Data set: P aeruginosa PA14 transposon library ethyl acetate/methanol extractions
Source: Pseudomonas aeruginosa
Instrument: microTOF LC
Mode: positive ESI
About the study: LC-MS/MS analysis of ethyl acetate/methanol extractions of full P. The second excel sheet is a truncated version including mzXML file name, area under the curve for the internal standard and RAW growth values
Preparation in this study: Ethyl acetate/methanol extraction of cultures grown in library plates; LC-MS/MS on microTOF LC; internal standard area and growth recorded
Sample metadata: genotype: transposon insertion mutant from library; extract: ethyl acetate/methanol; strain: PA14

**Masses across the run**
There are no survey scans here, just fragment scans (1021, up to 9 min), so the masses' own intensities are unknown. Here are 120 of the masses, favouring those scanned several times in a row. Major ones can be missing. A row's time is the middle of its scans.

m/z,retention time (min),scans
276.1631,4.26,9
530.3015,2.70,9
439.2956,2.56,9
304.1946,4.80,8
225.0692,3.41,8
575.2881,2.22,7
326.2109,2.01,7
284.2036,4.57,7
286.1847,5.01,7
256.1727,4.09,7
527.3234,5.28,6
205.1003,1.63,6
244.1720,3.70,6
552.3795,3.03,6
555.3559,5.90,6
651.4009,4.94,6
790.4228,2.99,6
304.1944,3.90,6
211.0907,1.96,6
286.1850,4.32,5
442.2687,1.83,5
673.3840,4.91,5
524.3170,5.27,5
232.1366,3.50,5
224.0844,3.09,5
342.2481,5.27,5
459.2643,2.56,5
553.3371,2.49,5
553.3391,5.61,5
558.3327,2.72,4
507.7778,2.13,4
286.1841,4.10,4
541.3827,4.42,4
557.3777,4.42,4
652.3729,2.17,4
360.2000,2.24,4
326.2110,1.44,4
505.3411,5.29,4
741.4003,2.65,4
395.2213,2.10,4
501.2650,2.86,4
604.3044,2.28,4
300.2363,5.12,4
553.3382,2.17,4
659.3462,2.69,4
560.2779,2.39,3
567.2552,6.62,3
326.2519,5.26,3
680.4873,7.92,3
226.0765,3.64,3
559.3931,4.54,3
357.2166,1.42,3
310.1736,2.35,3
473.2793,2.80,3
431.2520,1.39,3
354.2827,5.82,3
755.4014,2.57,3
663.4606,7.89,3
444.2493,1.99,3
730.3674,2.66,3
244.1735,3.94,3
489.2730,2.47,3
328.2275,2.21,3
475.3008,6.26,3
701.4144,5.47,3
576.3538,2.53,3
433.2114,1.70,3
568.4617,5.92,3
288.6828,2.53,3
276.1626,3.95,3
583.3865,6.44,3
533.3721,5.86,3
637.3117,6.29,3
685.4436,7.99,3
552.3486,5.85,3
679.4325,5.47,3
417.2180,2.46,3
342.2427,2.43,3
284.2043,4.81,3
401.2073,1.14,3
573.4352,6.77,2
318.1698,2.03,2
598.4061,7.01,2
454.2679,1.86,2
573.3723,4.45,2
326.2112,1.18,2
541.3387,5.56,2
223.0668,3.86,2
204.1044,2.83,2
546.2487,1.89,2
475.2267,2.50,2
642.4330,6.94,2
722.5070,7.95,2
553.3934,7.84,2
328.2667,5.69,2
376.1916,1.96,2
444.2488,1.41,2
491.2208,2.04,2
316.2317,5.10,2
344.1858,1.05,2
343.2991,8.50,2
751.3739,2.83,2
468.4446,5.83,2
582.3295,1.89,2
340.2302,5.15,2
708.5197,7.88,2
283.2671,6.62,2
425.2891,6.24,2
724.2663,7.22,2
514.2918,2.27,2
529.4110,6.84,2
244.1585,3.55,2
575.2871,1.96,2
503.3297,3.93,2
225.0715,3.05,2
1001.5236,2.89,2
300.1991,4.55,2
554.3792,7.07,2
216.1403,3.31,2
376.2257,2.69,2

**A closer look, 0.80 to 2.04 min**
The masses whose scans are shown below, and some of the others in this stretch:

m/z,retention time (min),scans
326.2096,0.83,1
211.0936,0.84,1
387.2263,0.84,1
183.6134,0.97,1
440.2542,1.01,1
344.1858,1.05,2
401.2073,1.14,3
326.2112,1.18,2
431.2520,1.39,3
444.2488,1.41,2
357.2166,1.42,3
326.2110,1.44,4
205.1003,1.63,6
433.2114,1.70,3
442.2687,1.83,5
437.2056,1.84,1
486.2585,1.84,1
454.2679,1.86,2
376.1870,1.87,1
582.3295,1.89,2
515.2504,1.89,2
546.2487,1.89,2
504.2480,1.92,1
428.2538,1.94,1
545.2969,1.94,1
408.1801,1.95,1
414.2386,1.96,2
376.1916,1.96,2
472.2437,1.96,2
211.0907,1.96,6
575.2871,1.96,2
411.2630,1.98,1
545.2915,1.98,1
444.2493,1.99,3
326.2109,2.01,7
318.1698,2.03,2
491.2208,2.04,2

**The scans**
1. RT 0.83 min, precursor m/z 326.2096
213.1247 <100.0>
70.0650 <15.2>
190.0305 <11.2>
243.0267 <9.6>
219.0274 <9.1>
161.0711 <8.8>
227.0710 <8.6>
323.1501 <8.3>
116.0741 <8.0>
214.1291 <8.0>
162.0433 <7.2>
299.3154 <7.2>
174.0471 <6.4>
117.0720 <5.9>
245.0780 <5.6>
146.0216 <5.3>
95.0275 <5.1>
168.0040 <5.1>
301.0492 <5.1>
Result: C16H28N3O4+; most likely C16H27N3O4 as [M+H]+. No structure assigned.
Chance of each structure for C16H27N3O4 [M+H]+: Ile-Pro-Pro, CCC(C)C(N)C(=O)N1CCCC1C(=O)N1CCCC1C(=O)O, p=0.48; Leu-Pro-Pro, CC(C)CC(N)C(=O)N1CCCC1C(=O)N1CCCC1C(=O)O, p=0.09; other, p=0.43
Annotated peaks: 70.0650 C4H8N+; 161.0711 C9H9N2O+; 213.1247 C10H17N2O3+

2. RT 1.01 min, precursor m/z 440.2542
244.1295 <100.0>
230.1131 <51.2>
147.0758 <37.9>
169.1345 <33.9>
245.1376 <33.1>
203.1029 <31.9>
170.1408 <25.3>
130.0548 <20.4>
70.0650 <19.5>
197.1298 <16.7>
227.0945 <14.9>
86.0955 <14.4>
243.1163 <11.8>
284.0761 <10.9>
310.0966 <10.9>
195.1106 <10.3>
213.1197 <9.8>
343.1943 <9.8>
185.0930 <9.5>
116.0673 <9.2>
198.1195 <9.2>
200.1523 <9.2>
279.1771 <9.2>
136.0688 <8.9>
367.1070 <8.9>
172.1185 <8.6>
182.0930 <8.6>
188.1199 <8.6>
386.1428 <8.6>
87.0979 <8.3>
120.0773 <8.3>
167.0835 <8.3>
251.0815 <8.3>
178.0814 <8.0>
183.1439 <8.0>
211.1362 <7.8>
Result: C20H34N5O6+; most likely C20H33N5O6 as [M+H]+. No structure assigned. This scan alone may not settle the call.
Chance of each structure for C20H33N5O6 [M+H]+: CC(C)C(NC(=O)C1CCCN1)C(=O)N1CCCC1C(=O)NC(CCC(N)=O)C(=O)O (in silico), p=0.17; other, p=0.83
Annotated peaks: 70.0650 C4H8N+; 86.0955 C5H12N+; 120.0773 C3H10N3O2+; 147.0758 C5H11N2O3+; 169.1345 C9H17N2O+; 170.1408 C7H16N5+; 172.1185 C6H14N5O+; 178.0814 C5H12N3O4+; 182.0930 C8H12N3O2+; 185.0930 C8H13N2O3+; 197.1298 C10H17N2O2+; 203.1029 C8H15N2O4+; 213.1197 C5H17N4O5+; 227.0945 C12H11N4O+; 230.1131 C9H16N3O4+; 244.1295 C10H18N3O4+; 279.1771 C13H27O6+; 343.1943 C15H27N4O5+ (loss of C5H7NO)

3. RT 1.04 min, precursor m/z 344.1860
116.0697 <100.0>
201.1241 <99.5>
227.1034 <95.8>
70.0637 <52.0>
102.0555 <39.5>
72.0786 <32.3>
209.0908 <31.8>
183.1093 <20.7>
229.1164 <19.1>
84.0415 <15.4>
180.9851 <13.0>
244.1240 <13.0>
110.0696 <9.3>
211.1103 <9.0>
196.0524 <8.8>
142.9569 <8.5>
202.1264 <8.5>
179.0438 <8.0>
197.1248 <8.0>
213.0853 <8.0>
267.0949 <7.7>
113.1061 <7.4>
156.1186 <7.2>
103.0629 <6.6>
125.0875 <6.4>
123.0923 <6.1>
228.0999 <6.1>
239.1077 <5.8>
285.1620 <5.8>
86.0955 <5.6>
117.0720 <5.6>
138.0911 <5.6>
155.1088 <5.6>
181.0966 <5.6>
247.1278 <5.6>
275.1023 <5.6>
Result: Tentatively Glu-Val-Pro, CC(C)C(NC(=O)C(N)CCC(=O)O)C(=O)N1CCCC1C(=O)O or a related isomer (C15H25N3O6, [M+H]+). Class: Carboxylic acids and derivatives.
Annotated peaks: 70.0637 C4H8N+; 86.0955 C5H12N+; 102.0555 C4H8NO2+; 110.0696 C5H8N3+; 113.1061 C6H13N2+; 116.0697 C5H10NO2+; 123.0923 C7H11N2+; 138.0911 C8H12NO+; 179.0438 C8H7N2O3+; 181.0966 C9H13N2O2+; 201.1241 C9H17N2O3+; 209.0908 C10H13N2O3+; 213.0853 C9H13N2O4+; 227.1034 C10H15N2O4+; 229.1164 C10H17N2O4+; 247.1278 C10H19N2O5+ (loss of C5H7NO); 267.0949 C12H15N2O5+

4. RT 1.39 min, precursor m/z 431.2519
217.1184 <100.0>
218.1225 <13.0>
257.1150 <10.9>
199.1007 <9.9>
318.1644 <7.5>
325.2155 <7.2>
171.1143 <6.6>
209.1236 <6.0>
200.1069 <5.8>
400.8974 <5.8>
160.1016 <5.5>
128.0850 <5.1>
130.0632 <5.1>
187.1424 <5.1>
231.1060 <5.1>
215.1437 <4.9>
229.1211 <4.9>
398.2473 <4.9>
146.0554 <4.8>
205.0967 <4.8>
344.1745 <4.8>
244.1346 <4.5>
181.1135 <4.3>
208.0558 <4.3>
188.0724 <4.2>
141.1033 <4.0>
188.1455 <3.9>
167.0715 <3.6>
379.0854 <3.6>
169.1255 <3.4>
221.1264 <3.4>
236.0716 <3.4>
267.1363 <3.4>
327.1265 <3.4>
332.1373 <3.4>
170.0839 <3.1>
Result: C19H35N4O7+; most likely C19H34N4O7 as [M+H]+. No structure assigned. This scan alone may not settle the call.
Annotated peaks: 141.1033 C7H13N2O+; 146.0554 C4H8N3O3+; 171.1143 C8H15N2O2+; 187.1424 C9H19N2O2+; 188.0724 C11H10NO2+; 200.1069 C13H14NO+; 205.0967 C11H13N2O2+; 208.0558 C5H10N3O6+; 209.1236 C6H17N4O4+; 215.1437 C15H19O+; 217.1184 C9H17N2O4+; 229.1211 C15H17O2+; 231.1060 C8H15N4O4+; 318.1644 C13H24N3O6+; 325.2155 C17H29N2O4+

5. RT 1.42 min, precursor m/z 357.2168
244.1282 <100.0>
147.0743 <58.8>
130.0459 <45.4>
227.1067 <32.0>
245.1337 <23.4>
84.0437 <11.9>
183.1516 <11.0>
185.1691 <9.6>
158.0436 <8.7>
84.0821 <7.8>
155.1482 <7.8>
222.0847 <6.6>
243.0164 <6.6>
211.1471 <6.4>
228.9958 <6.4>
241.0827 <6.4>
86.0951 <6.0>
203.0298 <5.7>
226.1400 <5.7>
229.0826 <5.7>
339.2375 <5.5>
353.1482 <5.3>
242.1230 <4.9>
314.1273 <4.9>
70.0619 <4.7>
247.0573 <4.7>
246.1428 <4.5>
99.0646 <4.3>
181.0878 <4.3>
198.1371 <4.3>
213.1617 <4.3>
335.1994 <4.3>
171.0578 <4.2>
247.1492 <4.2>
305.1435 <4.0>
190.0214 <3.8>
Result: Tentatively Ile-Pro-Gln, CCC(C)C(N)C(=O)N1CCCC1C(=O)NC(CCC(N)=O)C(=O)O or a related isomer (C16H28N4O5, [M+H]+).
Chance of each structure for C16H28N4O5 [M+H]+: Ile-Pro-Gln, CCC(C)C(N)C(=O)N1CCCC1C(=O)NC(CCC(N)=O)C(=O)O, p=0.26; Leu-Pro-Gln, CC(C)CC(N)C(=O)N1CCCC1C(=O)NC(CCC(N)=O)C(=O)O, p=0.15; other, p=0.59
Annotated peaks: 84.0437 C4H6NO+; 84.0821 C5H10N+; 86.0951 C5H12N+; 158.0436 C6H8NO4+; 181.0878 C10H13O3+; 213.1617 C11H21N2O2+; 226.1400 C7H20N3O5+; 229.0826 C9H13N2O5+; 241.0827 C10H13N2O5+; 244.1282 C10H18N3O4+; 246.1428 C10H20N3O4+

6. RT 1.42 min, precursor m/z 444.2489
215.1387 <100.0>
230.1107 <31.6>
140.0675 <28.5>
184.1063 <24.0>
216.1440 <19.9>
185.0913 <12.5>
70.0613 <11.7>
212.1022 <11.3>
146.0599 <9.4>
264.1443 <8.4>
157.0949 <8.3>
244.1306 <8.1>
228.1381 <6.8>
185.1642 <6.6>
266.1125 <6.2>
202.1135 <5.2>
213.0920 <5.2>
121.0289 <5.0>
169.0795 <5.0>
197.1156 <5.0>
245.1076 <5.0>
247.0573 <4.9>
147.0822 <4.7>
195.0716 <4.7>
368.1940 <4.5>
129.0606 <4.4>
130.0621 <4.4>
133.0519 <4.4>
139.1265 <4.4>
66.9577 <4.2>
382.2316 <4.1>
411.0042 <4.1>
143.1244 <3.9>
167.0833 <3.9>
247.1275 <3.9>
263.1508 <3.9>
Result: C19H34N5O7+; most likely C19H33N5O7 as [M+H]+. No structure assigned.
Chance of each structure for C19H33N5O7 [M+H]+: CC(C)C(NC(=O)C1CCCN1C(=O)C(NC(=O)C(N)CCC(N)=O)C(C)O)C(=O)O (in silico), p=0.14; CC(C)C(NC(=O)C1CCCN1C(=O)C(CCC(N)=O)NC(=O)C(N)C(C)O)C(=O)O (in silico), p=0.03; other, p=0.83
Annotated peaks: 121.0289 C7H5O2+; 130.0621 C4H8N3O2+; 133.0519 C6H5N4+; 146.0599 C9H8NO+; 147.0822 C10H11O+; 184.1063 C8H14N3O2+; 185.0913 C8H13N2O3+; 185.1642 C10H21N2O+; 195.0716 C4H11N4O5+; 212.1022 C9H14N3O3+; 213.0920 C14H13O2+; 215.1387 C10H19N2O3+; 228.1381 C15H18NO+; 245.1076 C5H17N4O7+; 247.0573 C8H11N2O7+; 368.1940 C16H26N5O5+ (loss of C3H8O2)

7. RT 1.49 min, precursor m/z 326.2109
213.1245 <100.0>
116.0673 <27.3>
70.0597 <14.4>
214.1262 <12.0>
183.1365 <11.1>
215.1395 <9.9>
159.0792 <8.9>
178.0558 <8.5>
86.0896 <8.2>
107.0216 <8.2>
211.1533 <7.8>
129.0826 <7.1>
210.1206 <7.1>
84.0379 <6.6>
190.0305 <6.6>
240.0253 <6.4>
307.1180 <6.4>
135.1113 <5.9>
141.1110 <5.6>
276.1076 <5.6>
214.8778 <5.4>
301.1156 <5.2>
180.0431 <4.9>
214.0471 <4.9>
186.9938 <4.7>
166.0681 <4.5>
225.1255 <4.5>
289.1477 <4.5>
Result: Tentatively Ile-Pro-Pro, CCC(C)C(N)C(=O)N1CCCC1C(=O)N1CCCC1C(=O)O or a related isomer (C16H27N3O4, [M+H]+). Class: Polypeptides. This scan alone may not settle the call.
Chance of each structure for C16H27N3O4 [M+H]+: Ile-Pro-Pro, CCC(C)C(N)C(=O)N1CCCC1C(=O)N1CCCC1C(=O)O, p=0.31; Leu-Pro-Pro, CC(C)CC(N)C(=O)N1CCCC1C(=O)N1CCCC1C(=O)O, p=0.27; other, p=0.42
Annotated peaks: 135.1113 C5H15N2O2+; 213.1245 C10H17N2O3+; 215.1395 C10H19N2O3+

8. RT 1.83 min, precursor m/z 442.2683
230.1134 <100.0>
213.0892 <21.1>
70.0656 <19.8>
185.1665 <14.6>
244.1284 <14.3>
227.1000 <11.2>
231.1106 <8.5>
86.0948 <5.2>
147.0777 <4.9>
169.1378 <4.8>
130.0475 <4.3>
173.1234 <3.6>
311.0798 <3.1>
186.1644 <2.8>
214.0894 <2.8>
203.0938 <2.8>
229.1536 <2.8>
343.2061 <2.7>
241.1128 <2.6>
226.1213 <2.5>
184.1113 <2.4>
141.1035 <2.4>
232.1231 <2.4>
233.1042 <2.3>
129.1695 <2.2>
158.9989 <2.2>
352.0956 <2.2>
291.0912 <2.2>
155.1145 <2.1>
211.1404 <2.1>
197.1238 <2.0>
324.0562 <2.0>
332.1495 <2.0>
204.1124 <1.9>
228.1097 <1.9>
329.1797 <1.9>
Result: C20H36N5O6+; most likely C20H35N5O6 as [M+H]+. No structure assigned. This scan alone may not settle the call.
Annotated peaks: 70.0656 C4H8N+; 86.0948 C5H12N+; 147.0777 C5H11N2O3+; 185.1665 C10H21N2O+; 230.1134 C9H16N3O4+; 244.1284 C10H18N3O4+

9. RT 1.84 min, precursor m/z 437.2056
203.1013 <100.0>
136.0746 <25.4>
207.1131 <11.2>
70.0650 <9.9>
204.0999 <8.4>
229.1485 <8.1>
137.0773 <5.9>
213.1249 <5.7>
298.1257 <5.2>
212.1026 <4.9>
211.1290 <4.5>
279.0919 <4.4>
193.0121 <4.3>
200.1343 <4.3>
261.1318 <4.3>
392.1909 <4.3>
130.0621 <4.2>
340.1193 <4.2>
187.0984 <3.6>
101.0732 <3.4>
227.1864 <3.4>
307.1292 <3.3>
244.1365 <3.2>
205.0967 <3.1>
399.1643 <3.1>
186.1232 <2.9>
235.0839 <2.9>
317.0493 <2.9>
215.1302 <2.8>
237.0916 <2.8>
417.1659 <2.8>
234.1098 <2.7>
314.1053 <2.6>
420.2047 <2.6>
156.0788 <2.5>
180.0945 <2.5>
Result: C20H29N4O7+; most likely C20H28N4O7 as [M+H]+. No structure assigned. Class: Polypeptides. This scan alone may not settle the call.
Chance of each structure for C20H28N4O7 [M+H]+: CC(NC(=O)C(N)Cc1ccc(O)cc1)C(=O)N1CCCC1C(=O)NC(CO)C(=O)O (in silico), p=0.08; CC(N)C(=O)NC(Cc1ccc(O)cc1)C(=O)N1CCCC1C(=O)NC(CO)C(=O)O (in silico), p=0.05; other, p=0.87
Annotated peaks: 70.0650 C4H8N+; 130.0621 C4H8N3O2+; 136.0746 C8H10NO+; 193.0121 C9H5O5+; 203.1013 C8H15N2O4+; 207.1131 C11H15N2O2+; 211.1290 C7H19N2O5+; 212.1026 C9H14N3O3+; 279.0919 C8H15N4O7+; 298.1257 C14H20NO6+; 340.1193 C19H18NO5+

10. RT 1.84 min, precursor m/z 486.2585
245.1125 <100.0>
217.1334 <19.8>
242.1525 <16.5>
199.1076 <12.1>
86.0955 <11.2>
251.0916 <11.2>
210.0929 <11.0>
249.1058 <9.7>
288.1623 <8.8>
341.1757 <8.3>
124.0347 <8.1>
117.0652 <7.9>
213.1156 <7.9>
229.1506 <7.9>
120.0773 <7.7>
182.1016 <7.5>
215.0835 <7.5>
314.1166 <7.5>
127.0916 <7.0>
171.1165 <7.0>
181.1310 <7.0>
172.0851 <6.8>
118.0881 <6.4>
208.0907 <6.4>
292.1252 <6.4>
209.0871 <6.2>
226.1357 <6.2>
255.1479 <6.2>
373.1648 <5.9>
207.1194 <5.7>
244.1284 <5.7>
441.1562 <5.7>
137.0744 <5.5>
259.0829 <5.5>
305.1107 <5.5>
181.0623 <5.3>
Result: C21H36N5O8+; most likely C21H35N5O8 as [M+H]+. No structure assigned. This scan alone may not settle the call.
Chance of each structure for C21H35N5O8 [M+H]+: CC(C)CC(N)C(=O)NC(CCC(N)=O)C(=O)N1CCCC1C(=O)NC(CCC(=O)O)C(=O)O (in silico), p=0.08; CCC(C)C(N)C(=O)NC(CCC(N)=O)C(=O)N1CCCC1C(=O)NC(CCC(=O)O)C(=O)O (in silico), p=0.05; other, p=0.87
Annotated peaks: 86.0955 C5H12N+; 117.0652 C4H9N2O2+; 118.0881 C5H12NO2+; 120.0773 C3H10N3O2+; 171.1165 C13H15+; 172.0851 C10H10N3+; 181.0623 C8H9N2O3+; 181.1310 C5H17N4O3+; 199.1076 C9H15N2O3+; 208.0907 C6H14N3O5+; 209.0871 C5H13N4O5+; 210.0929 C14H12NO+; 217.1334 C13H17N2O+; 226.1357 C14H16N3+; 244.1284 C10H18N3O4+; 245.1125 C10H17N2O5+; 249.1058 C9H17N2O6+; 292.1252 C9H18N5O6+; 305.1107 C10H17N4O7+

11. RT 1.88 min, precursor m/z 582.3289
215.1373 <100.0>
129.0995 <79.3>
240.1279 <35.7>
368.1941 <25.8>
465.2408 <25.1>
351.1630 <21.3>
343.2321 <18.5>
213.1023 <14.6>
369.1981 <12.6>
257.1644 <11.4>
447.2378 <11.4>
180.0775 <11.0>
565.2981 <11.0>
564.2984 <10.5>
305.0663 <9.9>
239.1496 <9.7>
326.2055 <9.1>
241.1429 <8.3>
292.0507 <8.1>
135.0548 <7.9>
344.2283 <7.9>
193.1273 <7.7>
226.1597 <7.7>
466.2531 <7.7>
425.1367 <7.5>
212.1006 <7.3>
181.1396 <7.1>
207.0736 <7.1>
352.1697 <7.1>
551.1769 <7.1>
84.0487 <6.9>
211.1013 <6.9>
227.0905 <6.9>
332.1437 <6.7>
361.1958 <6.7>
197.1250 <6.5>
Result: C26H44N7O8+; most likely C26H43N7O8 as [M+H]+. No structure assigned. Class: Polypeptides. This scan alone may not settle the call.
Chance of each structure for C26H43N7O8 [M+H]+: CC(C)C(NC(=O)C1CCCN1C(=O)C(CCCCN)NC(=O)C(CCC(N)=O)NC(=O)C1CCC(=O)N1)C(=O)O (in silico), p=0.15; other, p=0.85
Annotated peaks: 135.0548 C7H7N2O+; 180.0775 C8H10N3O2+; 197.1250 C5H17N4O4+; 213.1023 C13H13N2O+; 240.1279 C6H18N5O5+; 257.1644 C16H21N2O+; 368.1941 C16H26N5O5+; 425.1367 C16H21N6O8+; 465.2408 C21H33N6O6+; 565.2981 C26H41N6O8+ (loss of NH3)

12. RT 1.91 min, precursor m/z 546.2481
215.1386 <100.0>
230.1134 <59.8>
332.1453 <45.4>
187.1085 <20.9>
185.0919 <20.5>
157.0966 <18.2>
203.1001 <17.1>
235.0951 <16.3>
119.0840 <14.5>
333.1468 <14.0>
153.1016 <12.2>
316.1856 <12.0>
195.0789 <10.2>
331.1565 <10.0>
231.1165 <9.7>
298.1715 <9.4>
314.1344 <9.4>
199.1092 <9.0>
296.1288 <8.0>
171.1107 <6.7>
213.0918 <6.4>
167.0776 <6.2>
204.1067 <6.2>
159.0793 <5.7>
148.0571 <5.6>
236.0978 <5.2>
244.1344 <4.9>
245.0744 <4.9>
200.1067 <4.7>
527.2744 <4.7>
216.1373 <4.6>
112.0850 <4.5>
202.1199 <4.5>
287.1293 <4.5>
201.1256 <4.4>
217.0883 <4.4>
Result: C22H36N5O11+; most likely C22H35N5O11 as [M+H]+. No structure assigned. Class: Polypeptides. This scan alone may not settle the call.
Chance of each structure for C22H35N5O11 [M+H]+: CC(C)C(NC(=O)C(N)CC(=O)O)C(=O)N1CCCC1C(=O)NC(CO)C(=O)NC(CCC(=O)O)C(=O)O (in silico), p=0.19; other, p=0.81
Annotated peaks: 119.0840 C9H11+; 153.1016 C8H13N2O+; 157.0966 C7H13N2O2+; 159.0793 C11H11O+; 185.0919 C8H13N2O3+; 187.1085 C8H15N2O3+; 199.1092 C9H15N2O3+; 200.1067 C13H14NO+; 204.1067 C6H14N5O3+; 213.0918 C14H13O2+; 215.1386 C10H19N2O3+; 216.1373 C14H18NO+; 230.1134 C9H16N3O4+; 244.1344 C15H18NO2+; 296.1288 C18H18NO3+; 298.1715 C9H24N5O6+; 314.1344 C13H20N3O6+

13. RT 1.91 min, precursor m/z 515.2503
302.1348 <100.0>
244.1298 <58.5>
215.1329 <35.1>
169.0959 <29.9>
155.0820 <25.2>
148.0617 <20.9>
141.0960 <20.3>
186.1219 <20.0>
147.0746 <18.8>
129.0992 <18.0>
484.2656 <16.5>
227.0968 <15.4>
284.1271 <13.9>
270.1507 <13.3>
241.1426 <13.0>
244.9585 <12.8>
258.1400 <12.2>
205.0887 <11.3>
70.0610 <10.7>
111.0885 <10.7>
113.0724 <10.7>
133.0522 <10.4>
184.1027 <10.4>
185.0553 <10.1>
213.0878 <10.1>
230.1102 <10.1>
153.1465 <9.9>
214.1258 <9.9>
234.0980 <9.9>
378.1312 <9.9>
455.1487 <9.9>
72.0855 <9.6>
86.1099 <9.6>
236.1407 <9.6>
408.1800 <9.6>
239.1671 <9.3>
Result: C21H35N6O9+; most likely C21H34N6O9 as [M+H]+. No structure assigned. Class: Carboxylic acids and derivatives. This scan alone may not settle the call.
Chance of each structure for C21H34N6O9 [M+H]+: CC(C)C(NC(=O)C(N)CC(N)=O)C(=O)N1CCCC1C(=O)NCC(=O)NC(CCC(=O)O)C(=O)O (in silico), p=0.19; other, p=0.81
Annotated peaks: 113.0724 C5H9N2O+; 155.0820 C7H11N2O2+; 227.0968 C5H15N4O6+; 244.1298 C10H18N3O4+; 258.1400 C6H20N5O6+; 270.1507 C17H20NO2+; 284.1271 C12H18N3O5+; 302.1348 C12H20N3O6+; 408.1800 C19H26N3O7+

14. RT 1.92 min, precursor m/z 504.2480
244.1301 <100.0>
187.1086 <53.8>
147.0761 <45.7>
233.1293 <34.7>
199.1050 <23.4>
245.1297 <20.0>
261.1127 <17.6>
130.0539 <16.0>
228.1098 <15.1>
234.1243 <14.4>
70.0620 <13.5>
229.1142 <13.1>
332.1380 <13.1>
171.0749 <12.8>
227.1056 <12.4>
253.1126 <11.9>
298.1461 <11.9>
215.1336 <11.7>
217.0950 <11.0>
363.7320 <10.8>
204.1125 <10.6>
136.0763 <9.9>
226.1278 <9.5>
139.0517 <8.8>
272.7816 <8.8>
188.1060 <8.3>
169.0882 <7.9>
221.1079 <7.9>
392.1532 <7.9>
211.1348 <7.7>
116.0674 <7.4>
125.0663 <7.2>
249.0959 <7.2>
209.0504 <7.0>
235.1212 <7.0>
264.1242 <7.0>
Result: C24H34N5O7+; most likely C24H33N5O7 as [M+H]+. No structure assigned. Class: Polypeptides. This scan alone may not settle the call.
Chance of each structure for C24H33N5O7 [M+H]+: NC(=O)CCC(NC(=O)C1CCCN1C(=O)C(Cc1ccc(O)cc1)NC(=O)C1CCCN1)C(=O)O (in silico), p=0.18; other, p=0.82
Annotated peaks: 136.0763 C8H10NO+; 139.0517 C6H7N2O2+; 147.0761 C5H11N2O3+; 187.1086 C8H15N2O3+; 188.1060 C12H14NO+; 199.1050 C4H15N4O5+; 204.1125 C11H14N3O+; 209.0504 C4H9N4O6+; 211.1348 C12H19O3+; 221.1079 C15H13N2+; 227.1056 C15H15O2+; 229.1142 C5H17N4O6+; 233.1293 C13H17N2O2+; 234.1243 C12H16N3O2+; 244.1301 C10H18N3O4+; 253.1126 C7H17N4O6+; 332.1380 C15H18N5O4+

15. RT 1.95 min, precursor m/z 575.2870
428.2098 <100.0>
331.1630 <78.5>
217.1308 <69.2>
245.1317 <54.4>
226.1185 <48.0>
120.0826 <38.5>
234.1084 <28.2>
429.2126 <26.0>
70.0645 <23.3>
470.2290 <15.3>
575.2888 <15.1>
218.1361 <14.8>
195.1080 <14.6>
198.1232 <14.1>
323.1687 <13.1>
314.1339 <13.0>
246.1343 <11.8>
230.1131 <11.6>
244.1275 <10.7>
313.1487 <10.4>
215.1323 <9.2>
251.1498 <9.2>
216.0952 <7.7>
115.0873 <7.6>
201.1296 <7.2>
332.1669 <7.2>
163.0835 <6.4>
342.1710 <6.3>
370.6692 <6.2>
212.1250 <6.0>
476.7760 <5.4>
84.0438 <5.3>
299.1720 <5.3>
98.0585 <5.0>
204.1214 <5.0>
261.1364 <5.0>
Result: Tentatively NC(=O)CCC(NC(=O)C1CCCN1C(=O)C1CCCN1C(=O)C(N)Cc1ccccc1)C(=O)NC(CO)C(=O)O or a related isomer (C27H38N6O8, [M+H]+). This scan alone may not settle the call.
Annotated peaks: 70.0645 C4H8N+; 84.0438 C4H6NO+; 115.0873 C5H11N2O+; 120.0826 C8H10N+; 163.0835 C4H11N4O3+; 195.1080 C5H15N4O4+; 198.1232 C9H16N3O2+; 201.1296 C14H17O+; 212.1250 C6H18N3O5+; 217.1308 C8H17N4O3+; 226.1185 C10H16N3O3+; 230.1131 C9H16N3O4+; 234.1084 C8H16N3O5+; 245.1317 C19H17+; 342.1710 C20H24NO4+; 575.2888 precursor

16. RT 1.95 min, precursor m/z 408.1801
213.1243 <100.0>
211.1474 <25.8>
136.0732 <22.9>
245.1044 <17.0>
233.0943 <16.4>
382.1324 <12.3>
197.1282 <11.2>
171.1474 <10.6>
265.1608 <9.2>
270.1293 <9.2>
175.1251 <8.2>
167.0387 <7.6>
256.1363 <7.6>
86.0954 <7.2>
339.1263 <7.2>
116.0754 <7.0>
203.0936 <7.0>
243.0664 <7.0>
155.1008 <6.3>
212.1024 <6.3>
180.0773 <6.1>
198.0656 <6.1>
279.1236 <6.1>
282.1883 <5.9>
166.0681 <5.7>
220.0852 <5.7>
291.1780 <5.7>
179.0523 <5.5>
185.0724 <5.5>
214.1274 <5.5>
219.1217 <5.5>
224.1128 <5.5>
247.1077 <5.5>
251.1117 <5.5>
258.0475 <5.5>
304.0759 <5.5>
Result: Best ion formula, uncertain: C19H26N3O7+. This scan alone may not settle the call.
Chance of each structure for C19H25N3O7 [M+H]+: Tyr-Pro-Glu, NC(Cc1ccc(O)cc1)C(=O)N1CCCC1C(=O)NC(CCC(=O)O)C(=O)O, p=0.14; Tyr-Glu-Pro, NC(Cc1ccc(O)cc1)C(=O)NC(CCC(=O)O)C(=O)N1CCCC1C(=O)O, p=0.03; other, p=0.83
Annotated peaks: 86.0954 C5H12N+; 171.1474 C9H19N2O+; 180.0773 C8H10N3O2+; 185.0724 C11H9N2O+; 197.1282 C10H17N2O2+; 198.0656 C11H8N3O+; 211.1474 C16H19+; 212.1024 C9H14N3O3+; 213.1243 C10H17N2O3+; 219.1217 C10H19O5+; 220.0852 C14H10N3+; 224.1128 C8H18NO6+; 243.0664 C14H11O4+; 251.1117 C10H19O7+; 270.1293 C8H20N3O7+; 279.1236 C15H19O5+

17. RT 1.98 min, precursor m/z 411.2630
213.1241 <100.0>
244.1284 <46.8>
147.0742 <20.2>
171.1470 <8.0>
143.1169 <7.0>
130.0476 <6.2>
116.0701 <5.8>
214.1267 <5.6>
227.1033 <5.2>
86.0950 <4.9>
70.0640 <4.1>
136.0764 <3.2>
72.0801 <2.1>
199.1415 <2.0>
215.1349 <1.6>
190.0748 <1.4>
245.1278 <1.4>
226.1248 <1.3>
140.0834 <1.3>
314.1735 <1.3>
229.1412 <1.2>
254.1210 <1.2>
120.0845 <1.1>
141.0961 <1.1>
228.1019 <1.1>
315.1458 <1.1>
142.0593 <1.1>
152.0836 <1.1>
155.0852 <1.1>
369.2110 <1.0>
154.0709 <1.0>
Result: Tentatively CC(C)C(N)C(=O)NC(C(=O)N1CCCC1C(=O)N1CCCC1C(=O)O)C(C)C or a related isomer (C20H34N4O5, [M+H]+). Class: Polypeptides.
Annotated peaks: 70.0640 C4H8N+; 86.0950 C5H12N+; 116.0701 C5H10NO2+; 143.1169 C7H15N2O+; 213.1241 C10H17N2O3+; 227.1033 C10H15N2O4+; 244.1284 C10H18N3O4+

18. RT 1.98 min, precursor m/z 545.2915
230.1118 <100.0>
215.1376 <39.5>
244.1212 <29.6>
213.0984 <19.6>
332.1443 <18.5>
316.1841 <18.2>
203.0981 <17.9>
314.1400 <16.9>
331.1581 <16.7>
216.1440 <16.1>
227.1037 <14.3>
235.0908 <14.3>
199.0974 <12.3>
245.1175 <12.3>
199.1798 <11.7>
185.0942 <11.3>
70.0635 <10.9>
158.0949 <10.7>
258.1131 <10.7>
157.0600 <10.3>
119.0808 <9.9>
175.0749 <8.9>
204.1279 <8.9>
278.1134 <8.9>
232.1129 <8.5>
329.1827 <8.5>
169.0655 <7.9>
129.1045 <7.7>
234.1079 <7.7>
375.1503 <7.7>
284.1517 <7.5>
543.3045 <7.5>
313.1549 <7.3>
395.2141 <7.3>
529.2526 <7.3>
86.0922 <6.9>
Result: C23H41N6O9+; most likely C23H40N6O9 as [M+H]+. No structure assigned. Class: Carboxylic acids and derivatives. This scan alone may not settle the call.
Chance of each structure for C23H40N6O9 [M+H]+: CC(C)C(NC(=O)C1CCCN1C(=O)C(NC(=O)C(CCC(N)=O)NC(=O)C(N)C(C)O)C(C)O)C(=O)O (in silico), p=0.19; other, p=0.81
Annotated peaks: 70.0635 C4H8N+; 119.0808 C4H11N2O2+; 157.0600 C6H9N2O3+; 158.0949 C11H12N+; 169.0655 C12H9O+; 175.0749 C11H11O2+; 199.1798 C11H23N2O+; 232.1129 C17H14N+; 234.1079 C8H16N3O5+; 235.0908 C8H15N2O6+; 244.1212 C12H14N5O+; 258.1131 C15H16NO3+; 278.1134 C13H16N3O4+; 375.1503 C14H23N4O8+

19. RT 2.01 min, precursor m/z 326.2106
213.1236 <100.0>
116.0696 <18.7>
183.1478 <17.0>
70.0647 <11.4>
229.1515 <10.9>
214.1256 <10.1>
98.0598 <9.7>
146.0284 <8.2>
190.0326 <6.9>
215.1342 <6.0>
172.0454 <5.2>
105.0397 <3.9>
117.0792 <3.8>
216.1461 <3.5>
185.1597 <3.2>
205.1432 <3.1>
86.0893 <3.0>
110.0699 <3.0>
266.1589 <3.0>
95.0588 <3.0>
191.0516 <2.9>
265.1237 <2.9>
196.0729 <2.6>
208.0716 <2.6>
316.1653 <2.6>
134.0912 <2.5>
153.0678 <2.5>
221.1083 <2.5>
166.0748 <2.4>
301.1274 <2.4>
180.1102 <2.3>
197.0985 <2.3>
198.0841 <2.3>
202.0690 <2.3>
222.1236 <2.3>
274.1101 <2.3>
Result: Best ion formula, uncertain: C16H28N3O4+. This scan alone may not settle the call.
Chance of each structure for C16H27N3O4 [M+H]+: Ile-Pro-Pro, CCC(C)C(N)C(=O)N1CCCC1C(=O)N1CCCC1C(=O)O, p=0.22; Leu-Pro-Pro, CC(C)CC(N)C(=O)N1CCCC1C(=O)N1CCCC1C(=O)O, p=0.22; other, p=0.56
Annotated peaks: 70.0647 C4H8N+; 98.0598 C5H8NO+; 116.0696 C5H10NO2+; 183.1478 C10H19N2O+; 213.1236 C10H17N2O3+

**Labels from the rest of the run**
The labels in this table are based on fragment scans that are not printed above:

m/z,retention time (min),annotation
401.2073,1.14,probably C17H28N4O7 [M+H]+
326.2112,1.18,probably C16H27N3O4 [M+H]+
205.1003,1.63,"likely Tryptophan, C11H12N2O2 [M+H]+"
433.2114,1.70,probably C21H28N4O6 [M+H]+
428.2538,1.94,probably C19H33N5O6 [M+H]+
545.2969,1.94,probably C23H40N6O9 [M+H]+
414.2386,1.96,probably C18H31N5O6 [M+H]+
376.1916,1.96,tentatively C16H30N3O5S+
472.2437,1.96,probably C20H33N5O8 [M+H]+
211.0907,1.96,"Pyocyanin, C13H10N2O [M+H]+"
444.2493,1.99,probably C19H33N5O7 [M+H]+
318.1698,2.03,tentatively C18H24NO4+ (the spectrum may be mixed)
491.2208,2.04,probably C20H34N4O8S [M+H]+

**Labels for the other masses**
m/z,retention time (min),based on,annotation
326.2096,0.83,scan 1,probably C16H27N3O4 [M+H]+
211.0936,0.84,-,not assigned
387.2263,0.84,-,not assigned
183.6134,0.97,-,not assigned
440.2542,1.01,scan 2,probably C20H33N5O6 [M+H]+
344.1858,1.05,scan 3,"tentatively Glu-Val-Pro or an isomer, C15H25N3O6 [M+H]+"
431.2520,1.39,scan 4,probably C19H34N4O7 [M+H]+
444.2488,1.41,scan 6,probably C19H33N5O7 [M+H]+
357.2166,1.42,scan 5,"tentatively Ile-Pro-Gln or an isomer, C16H28N4O5 [M+H]+"
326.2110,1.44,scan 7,"tentatively Ile-Pro-Pro or an isomer, C16H27N3O4 [M+H]+"
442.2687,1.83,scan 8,probably C20H35N5O6 [M+H]+
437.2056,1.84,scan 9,probably C20H28N4O7 [M+H]+
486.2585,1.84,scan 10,probably C21H35N5O8 [M+H]+
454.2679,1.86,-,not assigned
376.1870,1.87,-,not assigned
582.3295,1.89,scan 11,probably C26H43N7O8 [M+H]+
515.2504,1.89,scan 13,probably C21H34N6O9 [M+H]+
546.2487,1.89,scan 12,probably C22H35N5O11 [M+H]+
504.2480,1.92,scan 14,probably C24H33N5O7 [M+H]+
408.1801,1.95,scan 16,tentatively C19H26N3O7+
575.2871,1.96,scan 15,"tentatively NC(=O)CCC(NC(=O)C1CCCN1C(=O)C1CCCN1C(=O)C(N)Cc1ccccc1)C(=O)NC(CO)C(=O)O or an isomer, C27H38N6O8 [M+H]+"
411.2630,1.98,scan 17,"tentatively CC(C)C(N)C(=O)NC(C(=O)N1CCCC1C(=O)N1CCCC1C(=O)O)C(C)C or an isomer, C20H34N4O5 [M+H]+"
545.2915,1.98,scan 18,probably C23H40N6O9 [M+H]+
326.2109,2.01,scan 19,tentatively C16H28N3O4+